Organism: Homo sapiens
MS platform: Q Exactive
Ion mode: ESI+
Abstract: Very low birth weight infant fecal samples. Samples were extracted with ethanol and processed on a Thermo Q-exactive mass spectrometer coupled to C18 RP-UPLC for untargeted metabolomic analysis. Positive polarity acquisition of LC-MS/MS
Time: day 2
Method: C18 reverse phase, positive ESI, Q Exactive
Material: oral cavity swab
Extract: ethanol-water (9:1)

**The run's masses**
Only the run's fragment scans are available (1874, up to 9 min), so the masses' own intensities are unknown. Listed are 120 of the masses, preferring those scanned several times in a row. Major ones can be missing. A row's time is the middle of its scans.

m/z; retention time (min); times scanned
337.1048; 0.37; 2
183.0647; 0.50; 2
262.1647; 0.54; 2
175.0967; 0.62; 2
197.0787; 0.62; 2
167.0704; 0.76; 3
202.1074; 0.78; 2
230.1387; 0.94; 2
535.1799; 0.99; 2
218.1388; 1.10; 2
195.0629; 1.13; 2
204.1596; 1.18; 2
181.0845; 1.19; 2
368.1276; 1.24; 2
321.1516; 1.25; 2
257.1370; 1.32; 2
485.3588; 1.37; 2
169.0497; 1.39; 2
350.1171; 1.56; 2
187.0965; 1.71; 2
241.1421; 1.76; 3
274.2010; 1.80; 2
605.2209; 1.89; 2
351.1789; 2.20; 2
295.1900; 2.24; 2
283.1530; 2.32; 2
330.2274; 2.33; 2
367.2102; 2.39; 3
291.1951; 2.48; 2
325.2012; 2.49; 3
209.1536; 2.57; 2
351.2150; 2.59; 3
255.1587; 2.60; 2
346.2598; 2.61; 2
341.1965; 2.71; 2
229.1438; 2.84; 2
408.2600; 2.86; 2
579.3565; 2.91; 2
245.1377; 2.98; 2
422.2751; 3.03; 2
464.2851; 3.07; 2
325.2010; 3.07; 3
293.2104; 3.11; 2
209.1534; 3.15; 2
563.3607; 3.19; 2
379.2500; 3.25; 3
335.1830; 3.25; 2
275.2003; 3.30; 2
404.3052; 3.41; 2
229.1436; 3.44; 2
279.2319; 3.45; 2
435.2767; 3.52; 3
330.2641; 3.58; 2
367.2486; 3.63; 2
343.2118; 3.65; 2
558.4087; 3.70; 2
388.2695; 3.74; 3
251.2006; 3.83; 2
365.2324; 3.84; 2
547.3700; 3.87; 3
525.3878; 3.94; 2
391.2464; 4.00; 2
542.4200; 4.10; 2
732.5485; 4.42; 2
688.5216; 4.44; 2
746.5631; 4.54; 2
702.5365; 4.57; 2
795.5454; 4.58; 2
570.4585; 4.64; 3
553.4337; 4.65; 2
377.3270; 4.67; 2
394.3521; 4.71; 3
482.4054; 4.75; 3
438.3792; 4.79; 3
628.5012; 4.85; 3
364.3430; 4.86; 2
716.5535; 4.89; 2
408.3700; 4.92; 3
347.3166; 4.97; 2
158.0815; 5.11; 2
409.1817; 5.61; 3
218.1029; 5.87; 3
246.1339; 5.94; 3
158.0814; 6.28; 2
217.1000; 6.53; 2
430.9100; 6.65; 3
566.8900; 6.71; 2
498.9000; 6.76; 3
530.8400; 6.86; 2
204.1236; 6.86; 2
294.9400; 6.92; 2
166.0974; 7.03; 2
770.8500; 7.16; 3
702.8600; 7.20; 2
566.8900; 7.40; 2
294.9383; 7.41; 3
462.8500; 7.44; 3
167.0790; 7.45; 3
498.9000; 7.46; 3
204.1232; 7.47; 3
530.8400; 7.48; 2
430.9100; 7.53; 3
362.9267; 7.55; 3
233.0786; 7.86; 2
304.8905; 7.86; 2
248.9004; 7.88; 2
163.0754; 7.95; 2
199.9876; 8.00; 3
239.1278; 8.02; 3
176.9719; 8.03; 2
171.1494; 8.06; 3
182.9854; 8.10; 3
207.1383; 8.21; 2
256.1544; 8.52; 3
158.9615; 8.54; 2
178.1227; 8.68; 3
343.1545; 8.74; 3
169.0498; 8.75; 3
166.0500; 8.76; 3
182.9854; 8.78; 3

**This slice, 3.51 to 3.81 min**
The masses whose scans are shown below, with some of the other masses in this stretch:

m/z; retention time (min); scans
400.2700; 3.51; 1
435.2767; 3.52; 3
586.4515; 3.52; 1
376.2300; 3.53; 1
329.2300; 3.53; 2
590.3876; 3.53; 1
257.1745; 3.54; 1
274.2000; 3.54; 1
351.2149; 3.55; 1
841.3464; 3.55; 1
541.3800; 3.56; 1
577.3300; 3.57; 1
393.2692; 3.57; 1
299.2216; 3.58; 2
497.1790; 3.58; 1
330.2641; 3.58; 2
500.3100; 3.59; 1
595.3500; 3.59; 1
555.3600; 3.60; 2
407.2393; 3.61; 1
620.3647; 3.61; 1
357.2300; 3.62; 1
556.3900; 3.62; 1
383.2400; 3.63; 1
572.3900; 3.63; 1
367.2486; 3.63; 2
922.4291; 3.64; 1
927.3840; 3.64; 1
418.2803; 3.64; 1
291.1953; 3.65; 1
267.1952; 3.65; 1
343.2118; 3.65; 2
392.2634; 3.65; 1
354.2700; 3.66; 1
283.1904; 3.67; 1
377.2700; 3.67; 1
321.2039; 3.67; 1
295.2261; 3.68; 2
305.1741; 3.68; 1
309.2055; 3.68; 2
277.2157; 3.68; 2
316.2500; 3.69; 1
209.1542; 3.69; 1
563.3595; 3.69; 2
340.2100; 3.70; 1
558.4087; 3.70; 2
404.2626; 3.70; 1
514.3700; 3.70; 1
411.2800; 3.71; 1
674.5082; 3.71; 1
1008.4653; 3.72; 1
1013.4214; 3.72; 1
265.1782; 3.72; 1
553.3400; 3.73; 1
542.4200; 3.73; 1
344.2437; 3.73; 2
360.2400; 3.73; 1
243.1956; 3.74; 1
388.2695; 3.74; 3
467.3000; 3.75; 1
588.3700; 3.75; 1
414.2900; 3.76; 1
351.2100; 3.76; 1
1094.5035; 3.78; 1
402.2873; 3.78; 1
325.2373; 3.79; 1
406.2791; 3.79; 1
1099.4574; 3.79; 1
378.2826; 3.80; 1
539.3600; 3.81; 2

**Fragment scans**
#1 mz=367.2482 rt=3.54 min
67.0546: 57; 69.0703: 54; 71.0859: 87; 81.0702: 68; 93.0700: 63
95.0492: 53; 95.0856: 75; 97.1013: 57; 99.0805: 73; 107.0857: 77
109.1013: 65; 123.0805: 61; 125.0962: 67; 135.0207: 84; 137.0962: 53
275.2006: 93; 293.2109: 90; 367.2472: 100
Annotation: Ion formula probably C21H35O5+.
Peaks:
- 67.0546 C5H7+
- 69.0703 C5H9+
- 71.0859 C5H11+
- 81.0702 C6H9+
- 93.0700 C7H9+
- 95.0492 C6H7O+
- 95.0856 C7H11+
- 97.1013 C7H13+
- 99.0805 C6H11O+
- 107.0857 C8H11+
- 109.1013 C8H13+
- 125.0962 C8H13O+
- 137.0962 C9H13O+
- 275.2006 C18H27O2+ (C3H8O3 lost)
- 293.2109 C18H29O3+ (C3H6O2 lost)
- 367.2472 C21H35O5+ precursor

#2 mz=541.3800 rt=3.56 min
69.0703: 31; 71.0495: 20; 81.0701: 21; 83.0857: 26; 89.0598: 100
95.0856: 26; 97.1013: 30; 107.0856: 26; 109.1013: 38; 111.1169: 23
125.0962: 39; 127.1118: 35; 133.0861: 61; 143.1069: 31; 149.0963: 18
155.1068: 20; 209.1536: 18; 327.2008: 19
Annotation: Fragments with one fitting formula: 111.1169 C8H15+, 109.1013 C8H13+, 107.0856 C8H11+, 97.1013 C7H13+, 95.0856 C7H11+, 89.0598 C4H9O2+, 83.0857 C6H11+, 81.0701 C6H9+, 71.0495 C4H7O+, 69.0703 C5H9+.

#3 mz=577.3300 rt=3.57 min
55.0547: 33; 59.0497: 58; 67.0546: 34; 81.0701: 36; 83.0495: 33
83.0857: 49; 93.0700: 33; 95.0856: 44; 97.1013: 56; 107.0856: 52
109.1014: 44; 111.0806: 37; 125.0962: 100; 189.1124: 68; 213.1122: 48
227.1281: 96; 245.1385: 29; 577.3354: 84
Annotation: Fragments with one fitting formula: 109.1014 C8H13+, 107.0856 C8H11+, 97.1013 C7H13+, 95.0856 C7H11+, 93.0700 C7H9+, 83.0857 C6H11+, 83.0495 C5H7O+, 81.0701 C6H9+, 67.0546 C5H7+, 59.0497 C3H7O+, 55.0547 C4H7+. Formula candidates: C32H50O7P+, score 0.24.

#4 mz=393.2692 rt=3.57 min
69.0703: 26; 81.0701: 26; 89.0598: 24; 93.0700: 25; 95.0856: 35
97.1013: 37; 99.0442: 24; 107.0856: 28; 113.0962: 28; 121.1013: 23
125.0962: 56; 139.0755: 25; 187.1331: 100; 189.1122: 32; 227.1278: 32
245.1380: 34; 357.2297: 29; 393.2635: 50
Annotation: Fragments with one fitting formula: 121.1013 C9H13+, 107.0856 C8H11+, 97.1013 C7H13+, 95.0856 C7H11+, 93.0700 C7H9+, 89.0598 C4H9O2+, 81.0701 C6H9+, 69.0703 C5H9+.

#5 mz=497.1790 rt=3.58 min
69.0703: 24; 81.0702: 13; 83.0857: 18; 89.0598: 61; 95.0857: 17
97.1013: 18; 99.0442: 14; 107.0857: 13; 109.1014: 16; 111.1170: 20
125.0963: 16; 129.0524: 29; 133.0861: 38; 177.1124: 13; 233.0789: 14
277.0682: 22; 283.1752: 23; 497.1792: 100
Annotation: Likely formula C25H30O9 ([M+Na]+, ion C25H30NaO9+). A better scan would help confirm this.
Peaks:
- 69.0703 C5H9+
- 81.0702 C6H9+
- 83.0857 C6H11+
- 89.0598 C4H9O2+
- 95.0857 C7H11+
- 97.1013 C7H13+
- 99.0442 C5H7O2+
- 107.0857 C8H11+
- 109.1014 C8H13+
- 111.1170 C8H15+
- 125.0963 C8H13O+
- 129.0524 C4H10NaO3+
- 133.0861 C6H13O3+
- 177.1124 C8H17O4+
- 233.0789 C11H14NaO4+
- 277.0682 C12H14NaO6+
- 497.1792 C25H30NaO9+ precursor

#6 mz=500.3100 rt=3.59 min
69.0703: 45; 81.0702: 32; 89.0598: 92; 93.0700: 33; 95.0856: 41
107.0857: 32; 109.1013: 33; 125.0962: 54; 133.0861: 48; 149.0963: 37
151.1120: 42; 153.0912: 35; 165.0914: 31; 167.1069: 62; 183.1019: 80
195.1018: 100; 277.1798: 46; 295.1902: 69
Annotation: Fragments with one fitting formula: 109.1013 C8H13+, 107.0857 C8H11+, 95.0856 C7H11+, 93.0700 C7H9+, 89.0598 C4H9O2+, 81.0702 C6H9+, 69.0703 C5H9+.

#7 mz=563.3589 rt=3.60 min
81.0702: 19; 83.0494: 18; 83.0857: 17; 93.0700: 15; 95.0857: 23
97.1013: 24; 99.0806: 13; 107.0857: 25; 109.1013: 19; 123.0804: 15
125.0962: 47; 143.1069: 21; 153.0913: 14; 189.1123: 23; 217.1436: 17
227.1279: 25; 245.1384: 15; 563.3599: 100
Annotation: Ion formula probably C30H52NaO8+. A better scan would help confirm this.
Peaks:
- 81.0702 C6H9+
- 83.0494 C5H7O+
- 83.0857 C6H11+
- 93.0700 C7H9+
- 95.0857 C7H11+
- 97.1013 C7H13+
- 99.0806 C6H11O+
- 107.0857 C8H11+
- 109.1013 C8H13+
- 125.0962 C8H13O+
- 143.1069 C8H15O2+
- 153.0913 C9H13O2+
- 189.1123 C9H17O4+
- 217.1436 C11H21O4+
- 227.1279 C12H19O4+
- 245.1384 C12H21O5+
- 563.3599 C30H52NaO8+ precursor

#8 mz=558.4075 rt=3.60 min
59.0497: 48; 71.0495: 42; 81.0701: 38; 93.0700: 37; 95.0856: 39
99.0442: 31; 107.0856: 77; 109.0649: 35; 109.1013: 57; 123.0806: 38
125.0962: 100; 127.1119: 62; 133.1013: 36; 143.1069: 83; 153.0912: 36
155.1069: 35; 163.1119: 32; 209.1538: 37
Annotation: Fragments with one fitting formula: 133.1013 C10H13+, 109.1013 C8H13+, 107.0856 C8H11+, 95.0856 C7H11+, 93.0700 C7H9+, 81.0701 C6H9+, 71.0495 C4H7O+, 59.0497 C3H7O+.

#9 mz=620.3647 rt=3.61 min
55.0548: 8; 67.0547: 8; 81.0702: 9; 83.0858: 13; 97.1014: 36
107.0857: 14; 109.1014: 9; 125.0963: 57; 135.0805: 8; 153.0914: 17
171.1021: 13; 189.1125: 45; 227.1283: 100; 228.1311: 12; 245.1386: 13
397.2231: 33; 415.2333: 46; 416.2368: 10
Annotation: Ion formula probably C30H54NO12+.
Peaks:
- 55.0548 C4H7+
- 67.0547 C5H7+
- 81.0702 C6H9+
- 83.0858 C6H11+
- 97.1014 C7H13+
- 107.0857 C8H11+
- 109.1014 C8H13+
- 125.0963 C8H13O+
- 135.0805 C9H11O+
- 153.0914 C9H13O2+
- 171.1021 C9H15O3+
- 189.1125 C9H17O4+
- 227.1283 C12H19O4+
- 245.1386 C12H21O5+
- 397.2231 C21H33O7+
- 415.2333 C21H35O8+

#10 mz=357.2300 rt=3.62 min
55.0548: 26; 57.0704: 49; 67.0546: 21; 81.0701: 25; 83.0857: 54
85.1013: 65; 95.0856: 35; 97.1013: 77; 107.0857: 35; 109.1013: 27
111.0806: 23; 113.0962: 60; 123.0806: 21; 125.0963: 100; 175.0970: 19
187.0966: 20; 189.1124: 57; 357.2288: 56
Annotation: Fragments with one fitting formula: 109.1013 C8H13+, 107.0857 C8H11+, 97.1013 C7H13+, 95.0856 C7H11+, 85.1013 C6H13+, 83.0857 C6H11+, 81.0701 C6H9+, 67.0546 C5H7+, 57.0704 C4H9+, 55.0548 C4H7+.

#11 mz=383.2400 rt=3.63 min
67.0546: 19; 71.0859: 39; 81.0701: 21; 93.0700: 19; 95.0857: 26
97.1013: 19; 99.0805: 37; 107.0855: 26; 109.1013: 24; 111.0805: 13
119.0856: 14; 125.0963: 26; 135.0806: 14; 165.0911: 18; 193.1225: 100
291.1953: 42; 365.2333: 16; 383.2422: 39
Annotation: Fragments with one fitting formula: 119.0856 C9H11+, 109.1013 C8H13+, 107.0855 C8H11+, 97.1013 C7H13+, 95.0857 C7H11+, 93.0700 C7H9+, 81.0701 C6H9+, 71.0859 C5H11+, 67.0546 C5H7+. Formula candidates: C19H36NaO6+, score 0.33.

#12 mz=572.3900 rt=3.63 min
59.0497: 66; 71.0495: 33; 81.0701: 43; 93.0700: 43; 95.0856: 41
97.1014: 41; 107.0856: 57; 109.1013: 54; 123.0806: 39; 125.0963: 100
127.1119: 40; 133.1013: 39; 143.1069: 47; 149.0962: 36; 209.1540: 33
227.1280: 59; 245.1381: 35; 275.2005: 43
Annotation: Fragments with one fitting formula: 133.1013 C10H13+, 109.1013 C8H13+, 107.0856 C8H11+, 97.1014 C7H13+, 95.0856 C7H11+, 93.0700 C7H9+, 81.0701 C6H9+, 71.0495 C4H7O+, 59.0497 C3H7O+. Formula candidates: C29H54N3O8+, score 0.15.

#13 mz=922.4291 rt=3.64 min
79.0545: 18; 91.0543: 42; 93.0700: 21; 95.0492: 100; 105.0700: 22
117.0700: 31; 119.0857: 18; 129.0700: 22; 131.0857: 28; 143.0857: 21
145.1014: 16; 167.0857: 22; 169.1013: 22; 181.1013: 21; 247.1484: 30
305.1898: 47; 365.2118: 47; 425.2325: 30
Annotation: Fragments with one fitting formula: 169.1013 C13H13+, 145.1014 C11H13+, 143.0857 C11H11+, 131.0857 C10H11+, 129.0700 C10H9+, 119.0857 C9H11+, 117.0700 C9H9+, 105.0700 C8H9+, 93.0700 C7H9+, 91.0543 C7H7+, 79.0545 C6H7+.

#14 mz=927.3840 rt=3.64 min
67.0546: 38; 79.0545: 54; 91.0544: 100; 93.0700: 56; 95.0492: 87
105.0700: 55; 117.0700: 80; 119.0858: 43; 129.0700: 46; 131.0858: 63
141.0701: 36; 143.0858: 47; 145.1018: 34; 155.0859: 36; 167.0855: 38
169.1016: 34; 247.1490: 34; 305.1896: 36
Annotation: Fragments with one fitting formula: 169.1016 C13H13+, 155.0859 C12H11+, 145.1018 C11H13+, 143.0858 C11H11+, 141.0701 C11H9+, 131.0858 C10H11+, 129.0700 C10H9+, 119.0858 C9H11+, 117.0700 C9H9+, 105.0700 C8H9+, 93.0700 C7H9+, 91.0544 C7H7+, 79.0545 C6H7+, 67.0546 C5H7+.

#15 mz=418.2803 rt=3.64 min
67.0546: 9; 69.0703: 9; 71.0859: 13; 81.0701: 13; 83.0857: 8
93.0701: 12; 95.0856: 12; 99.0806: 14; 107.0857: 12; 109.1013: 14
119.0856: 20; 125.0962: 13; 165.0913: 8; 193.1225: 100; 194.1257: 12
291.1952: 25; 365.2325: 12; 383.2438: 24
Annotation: Likely formula C21H36O7 ([M+NH4]+, ion C21H40NO7+).
Peaks:
- 67.0546 C5H7+
- 69.0703 C5H9+
- 71.0859 C5H11+
- 81.0701 C6H9+
- 83.0857 C6H11+
- 93.0701 C7H9+
- 95.0856 C7H11+
- 99.0806 C6H11O+
- 107.0857 C8H11+
- 109.1013 C8H13+
- 119.0856 C9H11+
- 125.0962 C8H13O+
- 165.0913 C10H13O2+
- 193.1225 C12H17O2+
- 291.1952 C18H27O3+
- 365.2325 C21H33O5+ (2 H2O + NH3 lost)
- 383.2438 C21H35O6+ (H2O + NH3 lost)

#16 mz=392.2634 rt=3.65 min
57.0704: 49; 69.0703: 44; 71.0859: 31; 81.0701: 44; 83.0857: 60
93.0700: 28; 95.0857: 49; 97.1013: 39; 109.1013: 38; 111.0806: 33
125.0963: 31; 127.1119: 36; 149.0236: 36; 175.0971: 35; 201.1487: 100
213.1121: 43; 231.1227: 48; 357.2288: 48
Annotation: Ion formula probably C19H38NO7+.
Peaks:
- 57.0704 C4H9+
- 69.0703 C5H9+
- 71.0859 C5H11+
- 81.0701 C6H9+
- 83.0857 C6H11+
- 93.0700 C7H9+
- 95.0857 C7H11+
- 97.1013 C7H13+
- 109.1013 C8H13+
- 111.0806 C7H11O+
- 125.0963 C8H13O+
- 127.1119 C8H15O+
- 149.0236 C8H5O3+
- 175.0971 C8H15O4+
- 201.1487 C11H21O3+
- 213.1121 C11H17O4+
- 231.1227 C11H19O5+
- 357.2288 C19H33O6+ (H2O + NH3 lost)

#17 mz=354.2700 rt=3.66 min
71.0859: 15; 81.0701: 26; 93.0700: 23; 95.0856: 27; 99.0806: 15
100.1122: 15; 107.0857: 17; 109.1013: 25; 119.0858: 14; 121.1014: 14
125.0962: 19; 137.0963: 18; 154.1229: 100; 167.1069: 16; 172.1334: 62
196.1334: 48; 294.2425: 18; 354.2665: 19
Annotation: Fragments with one fitting formula: 121.1014 C9H13+, 119.0858 C9H11+, 109.1013 C8H13+, 107.0857 C8H11+, 100.1122 C6H14N+, 95.0856 C7H11+, 93.0700 C7H9+, 81.0701 C6H9+, 71.0859 C5H11+.

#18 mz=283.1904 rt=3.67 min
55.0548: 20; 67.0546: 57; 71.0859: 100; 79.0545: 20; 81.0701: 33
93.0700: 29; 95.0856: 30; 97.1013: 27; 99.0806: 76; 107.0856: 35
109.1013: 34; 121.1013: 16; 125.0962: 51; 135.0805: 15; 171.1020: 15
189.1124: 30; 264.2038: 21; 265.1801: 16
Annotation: Tentatively the lipid FA 16:3;O2 (C16H26O4, [M+H]+).
Peaks:
- 55.0548 C4H7+
- 67.0546 C5H7+
- 71.0859 C5H11+
- 79.0545 C6H7+
- 81.0701 C6H9+
- 93.0700 C7H9+
- 95.0856 C7H11+
- 97.1013 C7H13+
- 99.0806 C6H11O+
- 107.0856 C8H11+
- 109.1013 C8H13+
- 121.1013 C9H13+
- 125.0962 C8H13O+
- 135.0805 C9H11O+
- 171.1020 C9H15O3+
- 189.1124 C9H17O4+ (C7H10 lost)
- 265.1801 C16H25O3+ (H2O lost)

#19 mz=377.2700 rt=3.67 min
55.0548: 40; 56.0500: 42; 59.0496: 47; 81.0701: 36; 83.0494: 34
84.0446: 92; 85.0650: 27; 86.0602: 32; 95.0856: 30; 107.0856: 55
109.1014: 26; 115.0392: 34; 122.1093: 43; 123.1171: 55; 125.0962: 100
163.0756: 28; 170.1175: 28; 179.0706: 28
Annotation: Fragments with one fitting formula: 123.1171 C9H15+, 115.0392 C5H7O3+, 109.1014 C8H13+, 107.0856 C8H11+, 95.0856 C7H11+, 86.0602 C4H8NO+, 84.0446 C4H6NO+, 81.0701 C6H9+, 59.0496 C3H7O+, 56.0500 C3H6N+, 55.0548 C4H7+.

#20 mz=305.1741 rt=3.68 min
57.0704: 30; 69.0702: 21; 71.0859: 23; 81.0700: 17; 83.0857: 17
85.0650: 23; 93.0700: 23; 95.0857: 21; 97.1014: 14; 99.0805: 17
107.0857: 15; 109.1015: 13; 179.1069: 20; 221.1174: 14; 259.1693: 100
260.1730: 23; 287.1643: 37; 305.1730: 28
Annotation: Elutes with scan 18, and the two masses fit one molecule, C16H26O4, as [M+H]+ there and [M+Na]+ here. So this ion is probably C16H26NaO4+.
Peaks:
- 57.0704 C4H9+
- 69.0702 C5H9+
- 71.0859 C5H11+
- 81.0700 C6H9+
- 83.0857 C6H11+
- 85.0650 C5H9O+
- 93.0700 C7H9+
- 95.0857 C7H11+
- 97.1014 C7H13+
- 99.0805 C6H11O+
- 107.0857 C8H11+
- 109.1015 C8H13+
- 179.1069 C11H15O2+
- 221.1174 C13H17O3+
- 305.1730 C16H26NaO4+ precursor

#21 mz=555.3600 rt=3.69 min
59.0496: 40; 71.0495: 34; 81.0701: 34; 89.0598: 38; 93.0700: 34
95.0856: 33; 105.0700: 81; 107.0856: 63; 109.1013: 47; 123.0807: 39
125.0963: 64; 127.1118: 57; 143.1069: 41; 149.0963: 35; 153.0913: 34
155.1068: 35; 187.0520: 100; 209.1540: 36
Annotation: Fragments with one fitting formula: 109.1013 C8H13+, 107.0856 C8H11+, 105.0700 C8H9+, 95.0856 C7H11+, 93.0700 C7H9+, 89.0598 C4H9O2+, 81.0701 C6H9+, 71.0495 C4H7O+, 59.0496 C3H7O+.

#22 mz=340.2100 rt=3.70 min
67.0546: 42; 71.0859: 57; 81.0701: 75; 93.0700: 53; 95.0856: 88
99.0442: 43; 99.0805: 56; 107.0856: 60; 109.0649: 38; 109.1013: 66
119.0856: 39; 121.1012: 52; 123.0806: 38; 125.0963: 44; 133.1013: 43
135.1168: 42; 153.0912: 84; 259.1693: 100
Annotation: Likely formula C18H26O5 ([M+NH4]+, ion C18H30NO5+). A better scan would help confirm this.
Peaks:
- 67.0546 C5H7+
- 71.0859 C5H11+
- 81.0701 C6H9+
- 93.0700 C7H9+
- 95.0856 C7H11+
- 99.0442 C5H7O2+
- 99.0805 C6H11O+
- 107.0856 C8H11+
- 109.0649 C7H9O+
- 109.1013 C8H13+
- 119.0856 C9H11+
- 121.1012 C9H13+
- 125.0963 C8H13O+
- 133.1013 C10H13+
- 135.1168 C10H15+
- 153.0912 C9H13O2+
- 259.1693 C17H23O2+

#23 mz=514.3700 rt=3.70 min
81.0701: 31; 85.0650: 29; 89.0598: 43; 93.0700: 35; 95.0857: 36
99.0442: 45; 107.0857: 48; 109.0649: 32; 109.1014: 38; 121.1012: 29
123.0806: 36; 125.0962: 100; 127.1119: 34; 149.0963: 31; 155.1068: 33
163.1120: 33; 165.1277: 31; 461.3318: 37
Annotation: Fragments with one fitting formula: 121.1012 C9H13+, 109.1014 C8H13+, 107.0857 C8H11+, 95.0857 C7H11+, 93.0700 C7H9+, 89.0598 C4H9O2+, 81.0701 C6H9+.

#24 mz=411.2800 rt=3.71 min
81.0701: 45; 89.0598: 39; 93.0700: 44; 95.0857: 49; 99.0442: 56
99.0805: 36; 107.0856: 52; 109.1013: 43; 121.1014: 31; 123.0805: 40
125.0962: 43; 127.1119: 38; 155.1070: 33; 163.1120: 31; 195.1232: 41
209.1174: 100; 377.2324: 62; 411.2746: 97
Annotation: Fragments with one fitting formula: 121.1014 C9H13+, 109.1013 C8H13+, 107.0856 C8H11+, 95.0857 C7H11+, 93.0700 C7H9+, 89.0598 C4H9O2+, 81.0701 C6H9+.

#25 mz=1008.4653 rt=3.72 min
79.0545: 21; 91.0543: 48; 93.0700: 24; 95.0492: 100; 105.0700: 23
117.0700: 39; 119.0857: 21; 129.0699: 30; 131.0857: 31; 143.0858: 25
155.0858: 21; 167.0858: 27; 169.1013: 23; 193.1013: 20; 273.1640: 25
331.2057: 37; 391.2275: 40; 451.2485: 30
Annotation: Fragments with one fitting formula: 169.1013 C13H13+, 155.0858 C12H11+, 143.0858 C11H11+, 131.0857 C10H11+, 129.0699 C10H9+, 119.0857 C9H11+, 117.0700 C9H9+, 105.0700 C8H9+, 93.0700 C7H9+, 91.0543 C7H7+, 79.0545 C6H7+.

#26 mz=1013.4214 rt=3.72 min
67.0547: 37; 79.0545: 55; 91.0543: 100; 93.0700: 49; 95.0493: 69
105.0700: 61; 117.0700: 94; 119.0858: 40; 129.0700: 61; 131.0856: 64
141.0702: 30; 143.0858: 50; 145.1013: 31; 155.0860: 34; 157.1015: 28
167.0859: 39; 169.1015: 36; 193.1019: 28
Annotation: Fragments with one fitting formula: 169.1015 C13H13+, 157.1015 C12H13+, 155.0860 C12H11+, 145.1013 C11H13+, 143.0858 C11H11+, 141.0702 C11H9+, 131.0856 C10H11+, 129.0700 C10H9+, 119.0858 C9H11+, 117.0700 C9H9+, 105.0700 C8H9+, 93.0700 C7H9+, 91.0543 C7H7+, 79.0545 C6H7+, 67.0547 C5H7+.

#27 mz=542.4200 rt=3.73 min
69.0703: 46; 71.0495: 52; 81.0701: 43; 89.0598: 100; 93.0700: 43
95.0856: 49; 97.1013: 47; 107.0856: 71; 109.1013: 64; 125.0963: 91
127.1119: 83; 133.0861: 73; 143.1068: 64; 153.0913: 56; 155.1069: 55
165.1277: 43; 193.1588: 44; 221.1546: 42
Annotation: Fragments with one fitting formula: 109.1013 C8H13+, 107.0856 C8H11+, 97.1013 C7H13+, 95.0856 C7H11+, 93.0700 C7H9+, 89.0598 C4H9O2+, 81.0701 C6H9+, 71.0495 C4H7O+, 69.0703 C5H9+.

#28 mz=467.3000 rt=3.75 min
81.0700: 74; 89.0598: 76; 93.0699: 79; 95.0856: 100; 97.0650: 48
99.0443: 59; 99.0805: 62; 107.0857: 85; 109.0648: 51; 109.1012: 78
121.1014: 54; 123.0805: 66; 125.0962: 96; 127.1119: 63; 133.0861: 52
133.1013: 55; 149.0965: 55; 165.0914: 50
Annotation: Ion formula probably C26H43O7+.
Peaks:
- 81.0700 C6H9+
- 93.0699 C7H9+
- 95.0856 C7H11+
- 97.0650 C6H9O+
- 99.0443 C5H7O2+
- 99.0805 C6H11O+
- 107.0857 C8H11+
- 109.0648 C7H9O+
- 109.1012 C8H13+
- 121.1014 C9H13+
- 125.0962 C8H13O+
- 127.1119 C8H15O+
- 133.1013 C10H13+
- 149.0965 C10H13O+
- 165.0914 C10H13O2+

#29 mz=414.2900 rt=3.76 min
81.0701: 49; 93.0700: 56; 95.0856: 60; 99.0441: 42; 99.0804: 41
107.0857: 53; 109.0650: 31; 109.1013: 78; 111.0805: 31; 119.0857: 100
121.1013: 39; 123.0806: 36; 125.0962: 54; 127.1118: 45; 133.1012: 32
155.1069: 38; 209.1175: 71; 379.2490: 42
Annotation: Fragments with one fitting formula: 133.1012 C10H13+, 121.1013 C9H13+, 119.0857 C9H11+, 109.1013 C8H13+, 107.0857 C8H11+, 95.0856 C7H11+, 93.0700 C7H9+, 81.0701 C6H9+.

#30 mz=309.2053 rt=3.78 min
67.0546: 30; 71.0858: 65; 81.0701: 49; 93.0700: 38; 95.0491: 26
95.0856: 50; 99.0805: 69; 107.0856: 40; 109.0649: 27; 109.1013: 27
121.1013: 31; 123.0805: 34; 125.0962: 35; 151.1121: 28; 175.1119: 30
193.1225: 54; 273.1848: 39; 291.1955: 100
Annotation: Tentatively the lipid FA 18:4;O2 (C18H28O4, [M+H]+).
Peaks:
- 67.0546 C5H7+
- 71.0858 C5H11+
- 81.0701 C6H9+
- 93.0700 C7H9+
- 95.0491 C6H7O+
- 95.0856 C7H11+
- 99.0805 C6H11O+
- 107.0856 C8H11+
- 109.0649 C7H9O+
- 109.1013 C8H13+
- 121.1013 C9H13+
- 125.0962 C8H13O+
- 151.1121 C10H15O+
- 175.1119 C12H15O+
- 193.1225 C12H17O2+
- 273.1848 C18H25O2+ (2 H2O lost)
- 291.1955 C18H27O3+ (H2O lost)

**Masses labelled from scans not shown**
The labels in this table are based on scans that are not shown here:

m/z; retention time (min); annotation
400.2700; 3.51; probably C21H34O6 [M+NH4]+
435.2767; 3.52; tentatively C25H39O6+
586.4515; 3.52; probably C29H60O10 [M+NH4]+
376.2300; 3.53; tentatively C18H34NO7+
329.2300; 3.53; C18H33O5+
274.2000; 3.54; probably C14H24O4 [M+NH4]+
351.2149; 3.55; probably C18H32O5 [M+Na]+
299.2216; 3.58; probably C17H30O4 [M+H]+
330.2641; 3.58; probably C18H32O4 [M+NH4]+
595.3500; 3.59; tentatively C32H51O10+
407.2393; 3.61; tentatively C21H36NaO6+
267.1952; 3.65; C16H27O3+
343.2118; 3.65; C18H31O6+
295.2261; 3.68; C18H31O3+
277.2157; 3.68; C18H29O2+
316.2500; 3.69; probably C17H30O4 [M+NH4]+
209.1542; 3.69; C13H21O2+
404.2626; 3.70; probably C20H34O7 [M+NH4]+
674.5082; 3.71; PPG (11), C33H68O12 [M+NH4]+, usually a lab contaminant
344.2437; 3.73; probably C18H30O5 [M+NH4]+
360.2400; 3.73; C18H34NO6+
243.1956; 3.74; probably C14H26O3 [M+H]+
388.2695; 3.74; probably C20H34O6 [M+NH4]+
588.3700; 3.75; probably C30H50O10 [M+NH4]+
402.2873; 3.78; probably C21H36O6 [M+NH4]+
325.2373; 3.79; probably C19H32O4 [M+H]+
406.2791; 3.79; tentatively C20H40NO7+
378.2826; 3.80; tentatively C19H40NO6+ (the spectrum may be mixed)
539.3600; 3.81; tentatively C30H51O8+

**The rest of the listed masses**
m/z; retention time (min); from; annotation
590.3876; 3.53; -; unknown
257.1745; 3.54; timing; probably [M+H]+ of the molecule that gives 274.2000 (C14H24O4)
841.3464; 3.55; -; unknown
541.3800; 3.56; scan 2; unknown
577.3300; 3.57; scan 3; unknown
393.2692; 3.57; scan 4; unknown
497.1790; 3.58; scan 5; probably C25H30O9 [M+Na]+
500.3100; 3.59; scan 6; unknown
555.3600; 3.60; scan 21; unknown
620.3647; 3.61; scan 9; tentatively C30H54NO12+
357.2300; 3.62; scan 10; unknown
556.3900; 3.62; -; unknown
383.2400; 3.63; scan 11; unknown
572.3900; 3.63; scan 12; unknown
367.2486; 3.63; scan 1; tentatively C21H35O5+
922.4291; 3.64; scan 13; unknown
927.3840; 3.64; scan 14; unknown
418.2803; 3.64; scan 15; probably C21H36O7 [M+NH4]+
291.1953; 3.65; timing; probably [M+H-H2O]+ of the molecule that gives 309.2055 (tentatively FA 18:4;O2)
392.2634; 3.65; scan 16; tentatively C19H38NO7+
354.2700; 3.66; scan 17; unknown
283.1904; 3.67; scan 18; tentatively FA 16:3;O2, C16H26O4 [M+H]+
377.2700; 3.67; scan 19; unknown
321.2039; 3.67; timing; probably [M+Na]+ of the molecule that gives 316.2500 (C17H30O4)
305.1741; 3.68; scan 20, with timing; probably [M+Na]+ of the molecule that gives 283.1904 (tentatively FA 16:3;O2)
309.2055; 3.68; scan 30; tentatively FA 18:4;O2, C18H28O4 [M+H]+
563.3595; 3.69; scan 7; tentatively C30H52NaO8+
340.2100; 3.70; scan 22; probably C18H26O5 [M+NH4]+
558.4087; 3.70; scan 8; unknown
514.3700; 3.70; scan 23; unknown
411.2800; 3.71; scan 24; unknown
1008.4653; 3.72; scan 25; unknown
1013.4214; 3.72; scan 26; unknown
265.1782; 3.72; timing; probably [M+H-H2O]+ of the molecule that gives 283.1904 (tentatively FA 16:3;O2)
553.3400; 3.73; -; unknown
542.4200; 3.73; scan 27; unknown
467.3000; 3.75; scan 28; tentatively C26H43O7+
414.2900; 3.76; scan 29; unknown
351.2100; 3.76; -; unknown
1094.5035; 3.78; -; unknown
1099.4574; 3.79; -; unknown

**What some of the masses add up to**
- At 3.54 min, 2 masses probably come from one molecule, C14H24O4: 274.2000 [M+NH4]+ and 257.1745 [M+H]+.
- At 3.67 min, 3 masses probably come from one molecule, tentatively FA 16:3;O2 (C16H26O4): 283.1904 [M+H]+, 305.1741 [M+Na]+ and 265.1782 [M+H-H2O]+.
- At 3.68 min, 2 masses probably come from one molecule, tentatively FA 18:4;O2 (C18H28O4): 309.2055 [M+H]+ and 291.1953 [M+H-H2O]+.
- At 3.69 min, 2 masses probably come from one molecule, C17H30O4: 316.2500 [M+NH4]+ and 321.2039 [M+Na]+.